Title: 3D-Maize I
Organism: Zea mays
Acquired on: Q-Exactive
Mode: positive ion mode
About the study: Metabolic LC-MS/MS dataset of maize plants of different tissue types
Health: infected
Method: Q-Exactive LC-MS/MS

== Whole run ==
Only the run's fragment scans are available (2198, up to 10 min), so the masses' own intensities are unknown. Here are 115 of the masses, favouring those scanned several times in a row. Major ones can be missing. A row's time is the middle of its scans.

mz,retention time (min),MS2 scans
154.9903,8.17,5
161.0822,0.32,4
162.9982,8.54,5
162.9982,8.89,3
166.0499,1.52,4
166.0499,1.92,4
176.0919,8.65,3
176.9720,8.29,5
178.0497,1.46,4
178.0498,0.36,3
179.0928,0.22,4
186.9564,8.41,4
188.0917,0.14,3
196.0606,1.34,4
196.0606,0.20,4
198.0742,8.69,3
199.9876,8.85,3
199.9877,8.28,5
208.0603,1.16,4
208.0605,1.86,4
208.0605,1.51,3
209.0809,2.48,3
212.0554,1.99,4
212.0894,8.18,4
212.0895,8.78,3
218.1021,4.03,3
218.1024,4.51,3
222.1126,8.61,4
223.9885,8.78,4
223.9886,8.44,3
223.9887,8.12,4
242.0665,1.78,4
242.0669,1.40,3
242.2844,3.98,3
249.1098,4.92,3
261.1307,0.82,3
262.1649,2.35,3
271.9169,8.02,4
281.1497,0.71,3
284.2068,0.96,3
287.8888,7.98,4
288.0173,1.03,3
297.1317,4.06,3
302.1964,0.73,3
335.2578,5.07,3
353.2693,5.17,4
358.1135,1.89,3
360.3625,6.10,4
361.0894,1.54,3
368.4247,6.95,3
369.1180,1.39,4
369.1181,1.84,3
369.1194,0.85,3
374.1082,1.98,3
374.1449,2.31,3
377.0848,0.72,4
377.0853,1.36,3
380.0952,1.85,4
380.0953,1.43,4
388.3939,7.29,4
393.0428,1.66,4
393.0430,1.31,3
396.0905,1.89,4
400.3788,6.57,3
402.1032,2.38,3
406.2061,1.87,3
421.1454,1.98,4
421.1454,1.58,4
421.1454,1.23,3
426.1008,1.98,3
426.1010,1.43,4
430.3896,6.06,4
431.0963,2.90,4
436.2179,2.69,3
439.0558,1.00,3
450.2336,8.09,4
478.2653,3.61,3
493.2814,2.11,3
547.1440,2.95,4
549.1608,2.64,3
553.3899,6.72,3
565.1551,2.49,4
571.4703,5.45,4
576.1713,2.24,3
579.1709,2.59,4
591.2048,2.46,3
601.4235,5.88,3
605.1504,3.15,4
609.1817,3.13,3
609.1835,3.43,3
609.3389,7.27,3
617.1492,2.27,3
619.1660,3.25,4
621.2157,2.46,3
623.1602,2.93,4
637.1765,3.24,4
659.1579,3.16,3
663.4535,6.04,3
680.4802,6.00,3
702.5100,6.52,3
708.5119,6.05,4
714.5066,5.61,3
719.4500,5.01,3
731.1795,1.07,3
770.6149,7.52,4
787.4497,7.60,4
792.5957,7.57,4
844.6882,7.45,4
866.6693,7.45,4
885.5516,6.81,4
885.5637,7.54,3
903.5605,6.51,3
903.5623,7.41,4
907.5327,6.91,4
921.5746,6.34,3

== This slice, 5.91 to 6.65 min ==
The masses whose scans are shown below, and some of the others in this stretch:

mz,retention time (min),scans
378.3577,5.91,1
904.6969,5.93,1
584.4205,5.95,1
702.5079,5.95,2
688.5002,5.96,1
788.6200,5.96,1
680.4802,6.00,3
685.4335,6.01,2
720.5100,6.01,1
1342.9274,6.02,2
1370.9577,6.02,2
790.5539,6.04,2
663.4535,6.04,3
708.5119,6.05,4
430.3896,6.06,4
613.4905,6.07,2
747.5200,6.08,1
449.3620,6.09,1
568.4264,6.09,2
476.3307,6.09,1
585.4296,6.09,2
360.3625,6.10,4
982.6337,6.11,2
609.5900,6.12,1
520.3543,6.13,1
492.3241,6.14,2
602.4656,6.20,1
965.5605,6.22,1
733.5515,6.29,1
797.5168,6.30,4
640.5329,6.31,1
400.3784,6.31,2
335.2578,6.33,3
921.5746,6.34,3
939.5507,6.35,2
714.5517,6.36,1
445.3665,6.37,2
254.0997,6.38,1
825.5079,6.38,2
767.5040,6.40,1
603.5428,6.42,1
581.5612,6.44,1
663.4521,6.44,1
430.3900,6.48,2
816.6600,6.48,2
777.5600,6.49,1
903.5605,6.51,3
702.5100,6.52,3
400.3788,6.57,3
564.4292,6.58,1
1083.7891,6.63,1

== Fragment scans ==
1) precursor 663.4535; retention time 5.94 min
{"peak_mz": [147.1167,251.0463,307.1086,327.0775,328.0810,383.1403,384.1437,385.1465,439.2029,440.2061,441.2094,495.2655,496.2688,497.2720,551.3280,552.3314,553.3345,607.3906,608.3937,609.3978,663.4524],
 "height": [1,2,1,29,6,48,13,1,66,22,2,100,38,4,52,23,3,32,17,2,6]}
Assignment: Putatively Tris(2,4-di-tert-butylphenyl)phosphate (C42H63O4P, [M+H]+): CC(C)(C)c1ccc(OP(=O)(Oc2ccc(C(C)(C)C)cc2C(C)(C)C)Oc2ccc(C(C)(C)C)cc2C(C)(C)C)c(C(C)(C)C)c1.
Fragment ions:
- 663.4524 C42H64O4P+ precursor
- 607.3906 C38H56O4P+ (loss of C4H8)
- 551.3280 C34H48O4P+
- 495.2655 C30H40O4P+
- 439.2029 C26H32O4P+
- 383.1403 C22H24O4P+
- 327.0775 C18H16O4P+

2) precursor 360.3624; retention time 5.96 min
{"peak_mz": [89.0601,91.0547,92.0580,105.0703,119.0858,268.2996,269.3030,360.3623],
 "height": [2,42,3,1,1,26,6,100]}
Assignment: Ion formula C25H46N+; adduct and structure open. (p = 1.00).
Fragment ions:
- 360.3623 C25H46N+ precursor
- 268.2996 C18H38N+ (loss of C7H8)
- 91.0547 C7H7+

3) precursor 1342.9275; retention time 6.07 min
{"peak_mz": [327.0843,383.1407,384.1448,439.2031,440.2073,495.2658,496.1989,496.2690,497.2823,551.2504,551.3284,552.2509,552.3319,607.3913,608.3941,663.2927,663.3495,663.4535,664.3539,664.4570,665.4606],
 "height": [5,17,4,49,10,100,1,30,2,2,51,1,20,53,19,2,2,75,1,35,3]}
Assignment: Comes out with scan 1, and the two masses fit one molecule, C42H63O4P, as [M+H]+ there and [2M+NH4]+ here. So this ion is probably C84H130NO8P2+.

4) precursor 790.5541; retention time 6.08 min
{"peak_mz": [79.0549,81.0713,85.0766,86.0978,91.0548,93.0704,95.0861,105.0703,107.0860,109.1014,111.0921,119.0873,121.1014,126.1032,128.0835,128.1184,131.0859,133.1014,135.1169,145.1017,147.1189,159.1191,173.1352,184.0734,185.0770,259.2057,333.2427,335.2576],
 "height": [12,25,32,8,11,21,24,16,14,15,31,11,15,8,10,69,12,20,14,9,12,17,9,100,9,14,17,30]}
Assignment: Fragments with one fitting formula: 145.1017 C11H13+, 135.1169 C10H15+, 133.1014 C10H13+, 131.0859 C10H11+, 128.1184 C6H14N3+, 121.1014 C9H13+, 111.0921 C6H11N2+, 109.1014 C8H13+, 107.0860 C8H11+, 105.0703 C8H9+, 95.0861 C7H11+, 93.0704 C7H9+, 91.0548 C7H7+, 85.0766 C4H9N2+, 79.0549 C6H7+. No confident formula. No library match.

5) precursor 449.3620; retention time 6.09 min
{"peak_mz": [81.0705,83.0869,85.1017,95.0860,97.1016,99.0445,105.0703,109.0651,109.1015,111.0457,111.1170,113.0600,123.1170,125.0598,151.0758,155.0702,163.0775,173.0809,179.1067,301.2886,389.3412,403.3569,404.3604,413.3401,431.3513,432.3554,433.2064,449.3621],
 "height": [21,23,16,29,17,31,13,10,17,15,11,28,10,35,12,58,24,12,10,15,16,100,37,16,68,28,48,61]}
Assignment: Ion formula C28H49O4+; adduct and structure open. (p = 0.94).
Fragment ions:
- 449.3621 C28H49O4+ precursor
- 431.3513 C28H47O3+ (loss of H2O)
- 403.3569 C27H47O2+ (loss of CH2O2)
- 389.3412 C26H45O2+ (loss of C2H4O2)
- 301.2886 C22H37+
- 179.1067 C11H15O2+
- 173.0809 C8H13O4+
- 155.0702 C8H11O3+
- 151.0758 C9H11O2+
- 125.0598 C7H9O2+
- 123.1170 C9H15+
- 113.0600 C6H9O2+
- 111.1170 C8H15+
- 109.1015 C8H13+
- 109.0651 C7H9O+
- 105.0703 C8H9+
- 99.0445 C5H7O2+
- 97.1016 C7H13+
- 95.0860 C7H11+
- 85.1017 C6H13+
- 81.0705 C6H9+

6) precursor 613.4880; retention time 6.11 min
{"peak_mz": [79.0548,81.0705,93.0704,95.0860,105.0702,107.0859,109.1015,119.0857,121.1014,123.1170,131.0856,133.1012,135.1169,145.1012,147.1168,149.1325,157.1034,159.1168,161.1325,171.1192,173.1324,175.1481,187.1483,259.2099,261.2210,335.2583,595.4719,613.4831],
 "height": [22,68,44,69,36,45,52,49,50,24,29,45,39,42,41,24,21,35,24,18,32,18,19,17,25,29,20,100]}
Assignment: Fragments with one fitting formula: 173.1324 C13H17+, 161.1325 C12H17+, 159.1168 C12H15+, 149.1325 C11H17+, 147.1168 C11H15+, 145.1012 C11H13+, 135.1169 C10H15+, 133.1012 C10H13+, 131.0856 C10H11+, 123.1170 C9H15+, 121.1014 C9H13+, 119.0857 C9H11+, 109.1015 C8H13+, 107.0859 C8H11+, 105.0702 C8H9+, 95.0860 C7H11+, 93.0704 C7H9+, 81.0705 C6H9+, 79.0548 C6H7+. No confident formula. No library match.

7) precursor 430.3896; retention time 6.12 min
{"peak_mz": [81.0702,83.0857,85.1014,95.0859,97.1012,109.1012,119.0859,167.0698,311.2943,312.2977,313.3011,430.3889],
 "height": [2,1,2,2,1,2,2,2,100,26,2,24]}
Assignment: [M]+ of C25H52NO4; a weak lead is bis(2-hydroxyethyl)-methyl-(2-octadecanoyloxyethyl)azanium, CCCCCCCCCCCCCCCCCC(=O)OCC[N+](C)(CCO)CCO or something close to it. (p = 0.62).
Fragment ions:
- 430.3889 C25H52NO4+ precursor
- 311.2943 C20H39O2+

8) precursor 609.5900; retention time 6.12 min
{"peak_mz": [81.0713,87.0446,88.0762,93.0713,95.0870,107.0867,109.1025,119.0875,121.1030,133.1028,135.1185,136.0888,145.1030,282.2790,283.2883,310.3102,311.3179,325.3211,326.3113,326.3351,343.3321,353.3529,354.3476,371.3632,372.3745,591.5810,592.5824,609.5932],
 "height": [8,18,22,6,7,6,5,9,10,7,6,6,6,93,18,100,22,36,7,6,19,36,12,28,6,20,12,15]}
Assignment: Likely formula C38H76N2O3 ([M+H]+, ion C38H77N2O3+). (p = 0.88).
Fragment ions:
- 609.5932 C38H77N2O3+ precursor
- 371.3632 C22H47N2O2+
- 353.3529 C22H45N2O+
- 343.3321 C20H43N2O2+
- 325.3211 C20H41N2O+
- 310.3102 C20H40NO+
- 282.2790 C18H36NO+
- 107.0867 C8H11+
- 88.0762 C4H10NO+
- 87.0446 C4H7O2+
Structure candidates for C38H76N2O3 [M+H]+, most likely first:
- CCCCCCCCCCCCCCCCCC(=O)NCCN(CCO)C(=O)CCCCCCCCCCCCCCC (in silico) (14%)
- 12-hydroxy-N-[2-(octadecanoylamino)ethyl]octadecanamide, CCCCCCCCCCCCCCCCCC(=O)NCCNC(=O)CCCCCCCCCCC(O)CCCCCC (3%)
- other (83%)

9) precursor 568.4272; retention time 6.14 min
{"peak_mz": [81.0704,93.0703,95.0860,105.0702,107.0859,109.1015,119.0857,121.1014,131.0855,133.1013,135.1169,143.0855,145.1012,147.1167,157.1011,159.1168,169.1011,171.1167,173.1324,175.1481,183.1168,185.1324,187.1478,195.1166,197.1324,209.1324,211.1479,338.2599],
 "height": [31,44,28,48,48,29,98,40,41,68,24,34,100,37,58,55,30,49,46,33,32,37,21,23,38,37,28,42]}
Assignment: Fragments with one fitting formula: 173.1324 C13H17+, 171.1167 C13H15+, 169.1011 C13H13+, 159.1168 C12H15+, 157.1011 C12H13+, 147.1167 C11H15+, 145.1012 C11H13+, 143.0855 C11H11+, 135.1169 C10H15+, 133.1013 C10H13+, 131.0855 C10H11+, 121.1014 C9H13+, 119.0857 C9H11+, 109.1015 C8H13+, 107.0859 C8H11+, 105.0702 C8H9+, 95.0860 C7H11+, 93.0703 C7H9+, 81.0704 C6H9+. Ranked ion formulas (unconfirmed): C36H59NO2P+ 0.12. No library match.

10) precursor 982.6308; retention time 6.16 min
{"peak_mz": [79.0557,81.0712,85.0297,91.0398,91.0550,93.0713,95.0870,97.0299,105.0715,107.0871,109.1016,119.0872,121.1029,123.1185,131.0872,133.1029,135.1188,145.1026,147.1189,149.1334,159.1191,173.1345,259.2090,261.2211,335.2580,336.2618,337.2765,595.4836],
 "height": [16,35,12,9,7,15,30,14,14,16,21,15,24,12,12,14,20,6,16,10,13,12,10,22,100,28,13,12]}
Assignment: Fragments with one fitting formula: 149.1334 C11H17+, 109.1016 C8H13+, 91.0550 C7H7+, 91.0398 C3H7O3+. No confident formula. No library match.

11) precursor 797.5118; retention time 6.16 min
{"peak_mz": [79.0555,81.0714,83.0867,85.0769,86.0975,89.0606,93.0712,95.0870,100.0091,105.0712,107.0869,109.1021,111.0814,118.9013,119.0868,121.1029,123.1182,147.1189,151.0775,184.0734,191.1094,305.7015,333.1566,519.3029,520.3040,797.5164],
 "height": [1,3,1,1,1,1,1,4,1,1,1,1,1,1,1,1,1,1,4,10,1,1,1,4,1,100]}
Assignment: Fragments with one fitting formula: 111.0814 C7H11O+, 109.1021 C8H13+, 89.0606 C4H9O2+, 85.0769 C4H9N2+. No confident formula. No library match.

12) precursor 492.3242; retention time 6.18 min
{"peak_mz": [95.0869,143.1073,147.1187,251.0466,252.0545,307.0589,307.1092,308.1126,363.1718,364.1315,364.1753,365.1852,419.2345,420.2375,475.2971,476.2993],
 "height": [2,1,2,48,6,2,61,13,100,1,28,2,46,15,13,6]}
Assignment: [M+NH4]+ of C28H43O4P; best candidate, uncertain: bis(2,4-ditert-butylphenyl) hydrogen phosphate, CC(C)(C)c1ccc(OP(=O)(O)Oc2ccc(C(C)(C)C)cc2C(C)(C)C)c(C(C)(C)C)c1. (p = 0.64).
Fragment ions:
- 475.2971 C28H44O4P+ (loss of NH3)
- 419.2345 C24H36O4P+ (loss of C4H11N)
- 363.1718 C20H28O4P+
- 307.1092 C16H20O4P+
- 251.0466 C12H12O4P+
Structure candidates for C28H43O4P [M+NH4]+, most likely first:
- bis(2,4-ditert-butylphenyl) hydrogen phosphate, CC(C)(C)c1ccc(OP(=O)(O)Oc2ccc(C(C)(C)C)cc2C(C)(C)C)c(C(C)(C)C)c1 (64%)
- bis(2,6-ditert-butylphenyl) hydrogen phosphate, CC(C)(C)c1cccc(C(C)(C)C)c1OP(=O)(O)Oc1c(C(C)(C)C)cccc1C(C)(C)C (4%)
- bis(3,5-ditert-butylphenyl) hydrogen phosphate, CC(C)(C)c1cc(OP(=O)(O)Oc2cc(C(C)(C)C)cc(C(C)(C)C)c2)cc(C(C)(C)C)c1 (3%)
- other (29%)

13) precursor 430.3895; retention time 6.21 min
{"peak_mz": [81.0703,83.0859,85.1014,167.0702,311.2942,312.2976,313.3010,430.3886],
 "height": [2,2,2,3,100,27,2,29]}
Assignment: [M]+ of C25H52NO4; a weak lead is bis(2-hydroxyethyl)-methyl-(2-octadecanoyloxyethyl)azanium, CCCCCCCCCCCCCCCCCC(=O)OCC[N+](C)(CCO)CCO or something close to it. (p = 0.62).
Fragment ions:
- 430.3886 C25H52NO4+ precursor
- 311.2942 C20H39O2+

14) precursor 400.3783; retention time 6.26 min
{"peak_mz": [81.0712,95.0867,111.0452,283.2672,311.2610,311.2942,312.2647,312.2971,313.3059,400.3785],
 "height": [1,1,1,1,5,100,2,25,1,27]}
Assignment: Ion formula probably C24H50NO3+. This scan alone may not settle the call. (p = 0.84).
Fragment ions:
- 400.3785 C24H50NO3+ precursor
- 311.2942 C20H39O2+ (loss of C4H11NO)
Structure candidates for C24H50NO3 [M]+, most likely first:
- 2-hydroxyethyl-dimethyl-(2-octadecanoyloxyethyl)azanium, CCCCCCCCCCCCCCCCCC(=O)OCC[N+](C)(C)CCO (33%)
- other (67%)

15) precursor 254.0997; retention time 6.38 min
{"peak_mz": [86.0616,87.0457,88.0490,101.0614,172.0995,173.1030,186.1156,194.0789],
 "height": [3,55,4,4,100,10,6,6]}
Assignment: Ion formula C10H17NNaO5+; adduct and structure open. This ion alone may not settle the call. Much of the strong signal is not assigned to this ion.

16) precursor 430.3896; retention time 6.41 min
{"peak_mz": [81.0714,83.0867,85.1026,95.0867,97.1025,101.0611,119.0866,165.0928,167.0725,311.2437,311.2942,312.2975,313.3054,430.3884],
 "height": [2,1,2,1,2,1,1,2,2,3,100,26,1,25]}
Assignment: [M]+ of C25H52NO4; a weak lead is bis(2-hydroxyethyl)-methyl-(2-octadecanoyloxyethyl)azanium, CCCCCCCCCCCCCCCCCC(=O)OCC[N+](C)(CCO)CCO or something close to it. (p = 0.61).
Fragment ions:
- 430.3884 C25H52NO4+ precursor
- 311.2942 C20H39O2+

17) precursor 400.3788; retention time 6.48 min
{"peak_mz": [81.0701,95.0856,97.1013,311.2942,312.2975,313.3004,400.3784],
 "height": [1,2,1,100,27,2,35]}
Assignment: [M]+ of C24H50NO3; a weak lead is 2-hydroxyethyl-dimethyl-(2-octadecanoyloxyethyl)azanium, CCCCCCCCCCCCCCCCCC(=O)OCC[N+](C)(C)CCO or something close to it. (p = 0.59).
Fragment ions:
- 400.3784 C24H50NO3+ precursor
- 311.2942 C20H39O2+ (loss of C4H11NO)

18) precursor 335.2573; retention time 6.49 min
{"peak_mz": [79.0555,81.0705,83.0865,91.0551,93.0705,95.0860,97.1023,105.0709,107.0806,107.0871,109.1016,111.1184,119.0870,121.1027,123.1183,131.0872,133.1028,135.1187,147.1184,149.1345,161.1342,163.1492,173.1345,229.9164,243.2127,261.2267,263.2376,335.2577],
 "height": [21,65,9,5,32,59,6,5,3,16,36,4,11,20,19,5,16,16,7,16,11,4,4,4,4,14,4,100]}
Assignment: A weak lead: MG 18:3, C21H36O4, [M+H-H2O]+. This scan alone may not settle the call. (p = 0.56).
Fragment ions:
- 335.2577 C21H35O3+ precursor
- 263.2376 C18H31O+ (loss of C3H4O2)
- 163.1492 C12H19+
- 109.1016 C8H13+
- 105.0709 C8H9+
- 97.1023 C7H13+
- 95.0860 C7H11+
- 93.0705 C7H9+
- 91.0551 C7H7+
- 83.0865 C6H11+
- 81.0705 C6H9+

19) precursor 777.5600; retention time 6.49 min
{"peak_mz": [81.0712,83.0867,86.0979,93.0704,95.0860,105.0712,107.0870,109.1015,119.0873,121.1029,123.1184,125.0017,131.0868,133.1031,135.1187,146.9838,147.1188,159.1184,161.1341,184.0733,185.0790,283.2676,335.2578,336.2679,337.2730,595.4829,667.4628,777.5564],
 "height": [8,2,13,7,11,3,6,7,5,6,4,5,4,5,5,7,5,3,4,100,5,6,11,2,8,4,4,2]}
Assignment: Fragments with one fitting formula: 109.1015 C8H13+, 95.0860 C7H11+, 93.0704 C7H9+. No confident formula. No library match.

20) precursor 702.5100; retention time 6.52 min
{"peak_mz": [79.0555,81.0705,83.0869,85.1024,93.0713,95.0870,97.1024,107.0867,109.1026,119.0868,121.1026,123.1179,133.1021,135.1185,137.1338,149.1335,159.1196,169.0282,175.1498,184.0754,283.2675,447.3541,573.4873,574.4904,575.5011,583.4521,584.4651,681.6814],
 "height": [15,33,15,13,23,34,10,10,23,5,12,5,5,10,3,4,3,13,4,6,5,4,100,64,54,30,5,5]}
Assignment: Ion formula probably C38H73NO8P+. (p = 0.68).
Fragment ions:
- 584.4651 C30H67NO7P+
- 573.4873 C37H65O4+
- 184.0754 C12H10NO+
- 133.1021 C10H13+
- 123.1179 C9H15+
- 119.0868 C9H11+
- 107.0867 C8H11+
- 97.1024 C7H13+
- 81.0705 C6H9+

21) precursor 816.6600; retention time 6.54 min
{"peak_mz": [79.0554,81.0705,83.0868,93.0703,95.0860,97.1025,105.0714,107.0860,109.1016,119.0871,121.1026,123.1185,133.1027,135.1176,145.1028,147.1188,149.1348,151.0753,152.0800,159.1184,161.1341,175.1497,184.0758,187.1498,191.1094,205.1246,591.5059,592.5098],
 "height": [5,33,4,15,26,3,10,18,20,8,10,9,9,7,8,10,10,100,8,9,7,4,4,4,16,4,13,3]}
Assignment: Likely formula C46H89NO10 ([M+H]+, ion C46H90NO10+). This scan alone may not settle the call. (p = 0.72).
Fragment ions:
- 151.0753 C9H11O2+
- 135.1176 C10H15+
- 109.1016 C8H13+
- 107.0860 C8H11+
- 95.0860 C7H11+
- 93.0703 C7H9+
- 81.0705 C6H9+

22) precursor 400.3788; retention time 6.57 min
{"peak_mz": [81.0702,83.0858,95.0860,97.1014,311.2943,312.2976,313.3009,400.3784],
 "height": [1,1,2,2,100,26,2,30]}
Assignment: [M]+ of C24H50NO3; a weak lead is 2-hydroxyethyl-dimethyl-(2-octadecanoyloxyethyl)azanium, CCCCCCCCCCCCCCCCCC(=O)OCC[N+](C)(C)CCO or something close to it. (p = 0.59).
Fragment ions:
- 400.3784 C24H50NO3+ precursor
- 311.2943 C20H39O2+ (loss of C4H11NO)

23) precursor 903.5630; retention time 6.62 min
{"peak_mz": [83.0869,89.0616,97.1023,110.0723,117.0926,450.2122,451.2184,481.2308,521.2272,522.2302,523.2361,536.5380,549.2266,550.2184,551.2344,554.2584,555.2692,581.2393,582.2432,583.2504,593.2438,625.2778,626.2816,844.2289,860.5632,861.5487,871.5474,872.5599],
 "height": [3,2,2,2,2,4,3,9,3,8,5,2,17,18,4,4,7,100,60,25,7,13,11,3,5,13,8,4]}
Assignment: Ion formula probably C55H75N4O7+. This ion alone may not settle the call. (p = 0.65).
Fragment ions:
- 860.5632 C54H74N3O6+ (loss of HNCO)
- 625.2778 C36H39N3O7+•
- 581.2393 C33H33N4O6+
- 523.2361 C31H31N4O4+
- 522.2302 C33H32NO5+
- 481.2308 C34H29N2O+

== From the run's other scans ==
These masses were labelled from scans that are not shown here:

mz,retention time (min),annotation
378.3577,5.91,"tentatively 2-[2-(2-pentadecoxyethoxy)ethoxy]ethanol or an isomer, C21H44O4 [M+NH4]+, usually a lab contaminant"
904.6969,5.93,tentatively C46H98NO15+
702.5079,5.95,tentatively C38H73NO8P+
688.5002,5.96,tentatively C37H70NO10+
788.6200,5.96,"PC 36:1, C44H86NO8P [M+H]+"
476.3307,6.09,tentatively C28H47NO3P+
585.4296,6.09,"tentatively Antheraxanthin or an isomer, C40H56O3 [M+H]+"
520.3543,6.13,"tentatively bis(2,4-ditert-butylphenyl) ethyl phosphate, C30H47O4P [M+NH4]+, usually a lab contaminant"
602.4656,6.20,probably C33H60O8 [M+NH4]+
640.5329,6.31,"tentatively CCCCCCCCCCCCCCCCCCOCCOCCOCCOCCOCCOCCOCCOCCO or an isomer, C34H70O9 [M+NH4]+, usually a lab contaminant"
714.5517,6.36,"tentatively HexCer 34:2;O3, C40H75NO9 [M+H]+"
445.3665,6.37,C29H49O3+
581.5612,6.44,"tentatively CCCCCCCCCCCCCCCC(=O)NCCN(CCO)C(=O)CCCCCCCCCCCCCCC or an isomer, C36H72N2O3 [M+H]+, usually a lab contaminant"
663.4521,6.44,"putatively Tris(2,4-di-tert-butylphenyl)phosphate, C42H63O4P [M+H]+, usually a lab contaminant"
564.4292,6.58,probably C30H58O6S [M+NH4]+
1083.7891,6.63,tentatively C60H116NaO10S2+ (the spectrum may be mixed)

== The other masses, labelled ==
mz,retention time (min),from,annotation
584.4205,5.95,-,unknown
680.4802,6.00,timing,"probably [M+NH4]+ of the molecule that gives 663.4535 (putatively Tris(2,4-di-tert-butylphenyl)phosphate), usually a lab contaminant"
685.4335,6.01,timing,"probably [M+Na]+ of the molecule that gives 663.4535 (putatively Tris(2,4-di-tert-butylphenyl)phosphate), usually a lab contaminant"
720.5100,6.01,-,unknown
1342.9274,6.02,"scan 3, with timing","probably [2M+NH4]+ of the molecule that gives 663.4535 (putatively Tris(2,4-di-tert-butylphenyl)phosphate), usually a lab contaminant"
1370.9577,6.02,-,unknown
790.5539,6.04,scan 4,unknown
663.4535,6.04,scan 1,"putatively Tris(2,4-di-tert-butylphenyl)phosphate, C42H63O4P [M+H]+, usually a lab contaminant"
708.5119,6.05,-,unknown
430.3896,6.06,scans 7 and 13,"tentatively bis(2-hydroxyethyl)-methyl-(2-octadecanoyloxyethyl)azanium or an isomer, C25H52NO4 [M]+, usually a lab contaminant"
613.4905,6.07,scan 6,unknown
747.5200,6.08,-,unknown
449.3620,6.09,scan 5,C28H49O4+
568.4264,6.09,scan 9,unknown
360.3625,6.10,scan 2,C25H46N+
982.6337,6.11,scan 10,unknown
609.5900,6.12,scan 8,probably C38H76N2O3 [M+H]+
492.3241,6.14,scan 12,"tentatively bis(2,4-ditert-butylphenyl) hydrogen phosphate, C28H43O4P [M+NH4]+, usually a lab contaminant"
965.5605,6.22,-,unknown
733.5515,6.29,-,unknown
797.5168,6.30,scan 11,unknown
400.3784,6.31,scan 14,tentatively C24H50NO3+
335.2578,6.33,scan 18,"tentatively MG 18:3, C21H36O4 [M+H-H2O]+"
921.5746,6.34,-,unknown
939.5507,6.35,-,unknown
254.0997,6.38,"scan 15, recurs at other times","probably C10H17NNaO5+ (the spectrum may be mixed) (perhaps background, or a peak's tail)"
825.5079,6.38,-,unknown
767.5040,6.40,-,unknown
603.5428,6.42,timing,"probably [M+Na]+ of the molecule that gives 581.5612 (C36H72N2O3), usually a lab contaminant"
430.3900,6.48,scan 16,"tentatively bis(2-hydroxyethyl)-methyl-(2-octadecanoyloxyethyl)azanium or an isomer, C25H52NO4 [M]+, usually a lab contaminant"
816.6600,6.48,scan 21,probably C46H89NO10 [M+H]+
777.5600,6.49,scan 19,unknown
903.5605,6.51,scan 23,tentatively C55H75N4O7+
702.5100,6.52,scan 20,tentatively C38H73NO8P+
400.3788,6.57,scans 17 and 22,"tentatively 2-hydroxyethyl-dimethyl-(2-octadecanoyloxyethyl)azanium or an isomer, C24H50NO3 [M]+, usually a lab contaminant"

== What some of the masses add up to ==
- At 6.04 min, 4 masses probably come from one molecule, putatively Tris(2,4-di-tert-butylphenyl)phosphate (C42H63O4P), usually a lab contaminant: 663.4535 [M+H]+, 685.4335 [M+Na]+, 680.4802 [M+NH4]+ and 1342.9274 [2M+NH4]+.
- At 6.44 min, 2 masses probably come from one molecule, tentatively CCCCCCCCCCCCCCCC(=O)NCCN(CCO)C(=O)CCCCCCCCCCCCCCC or an isomer (C36H72N2O3), usually a lab contaminant: 581.5612 [M+H]+ and 603.5428 [M+Na]+.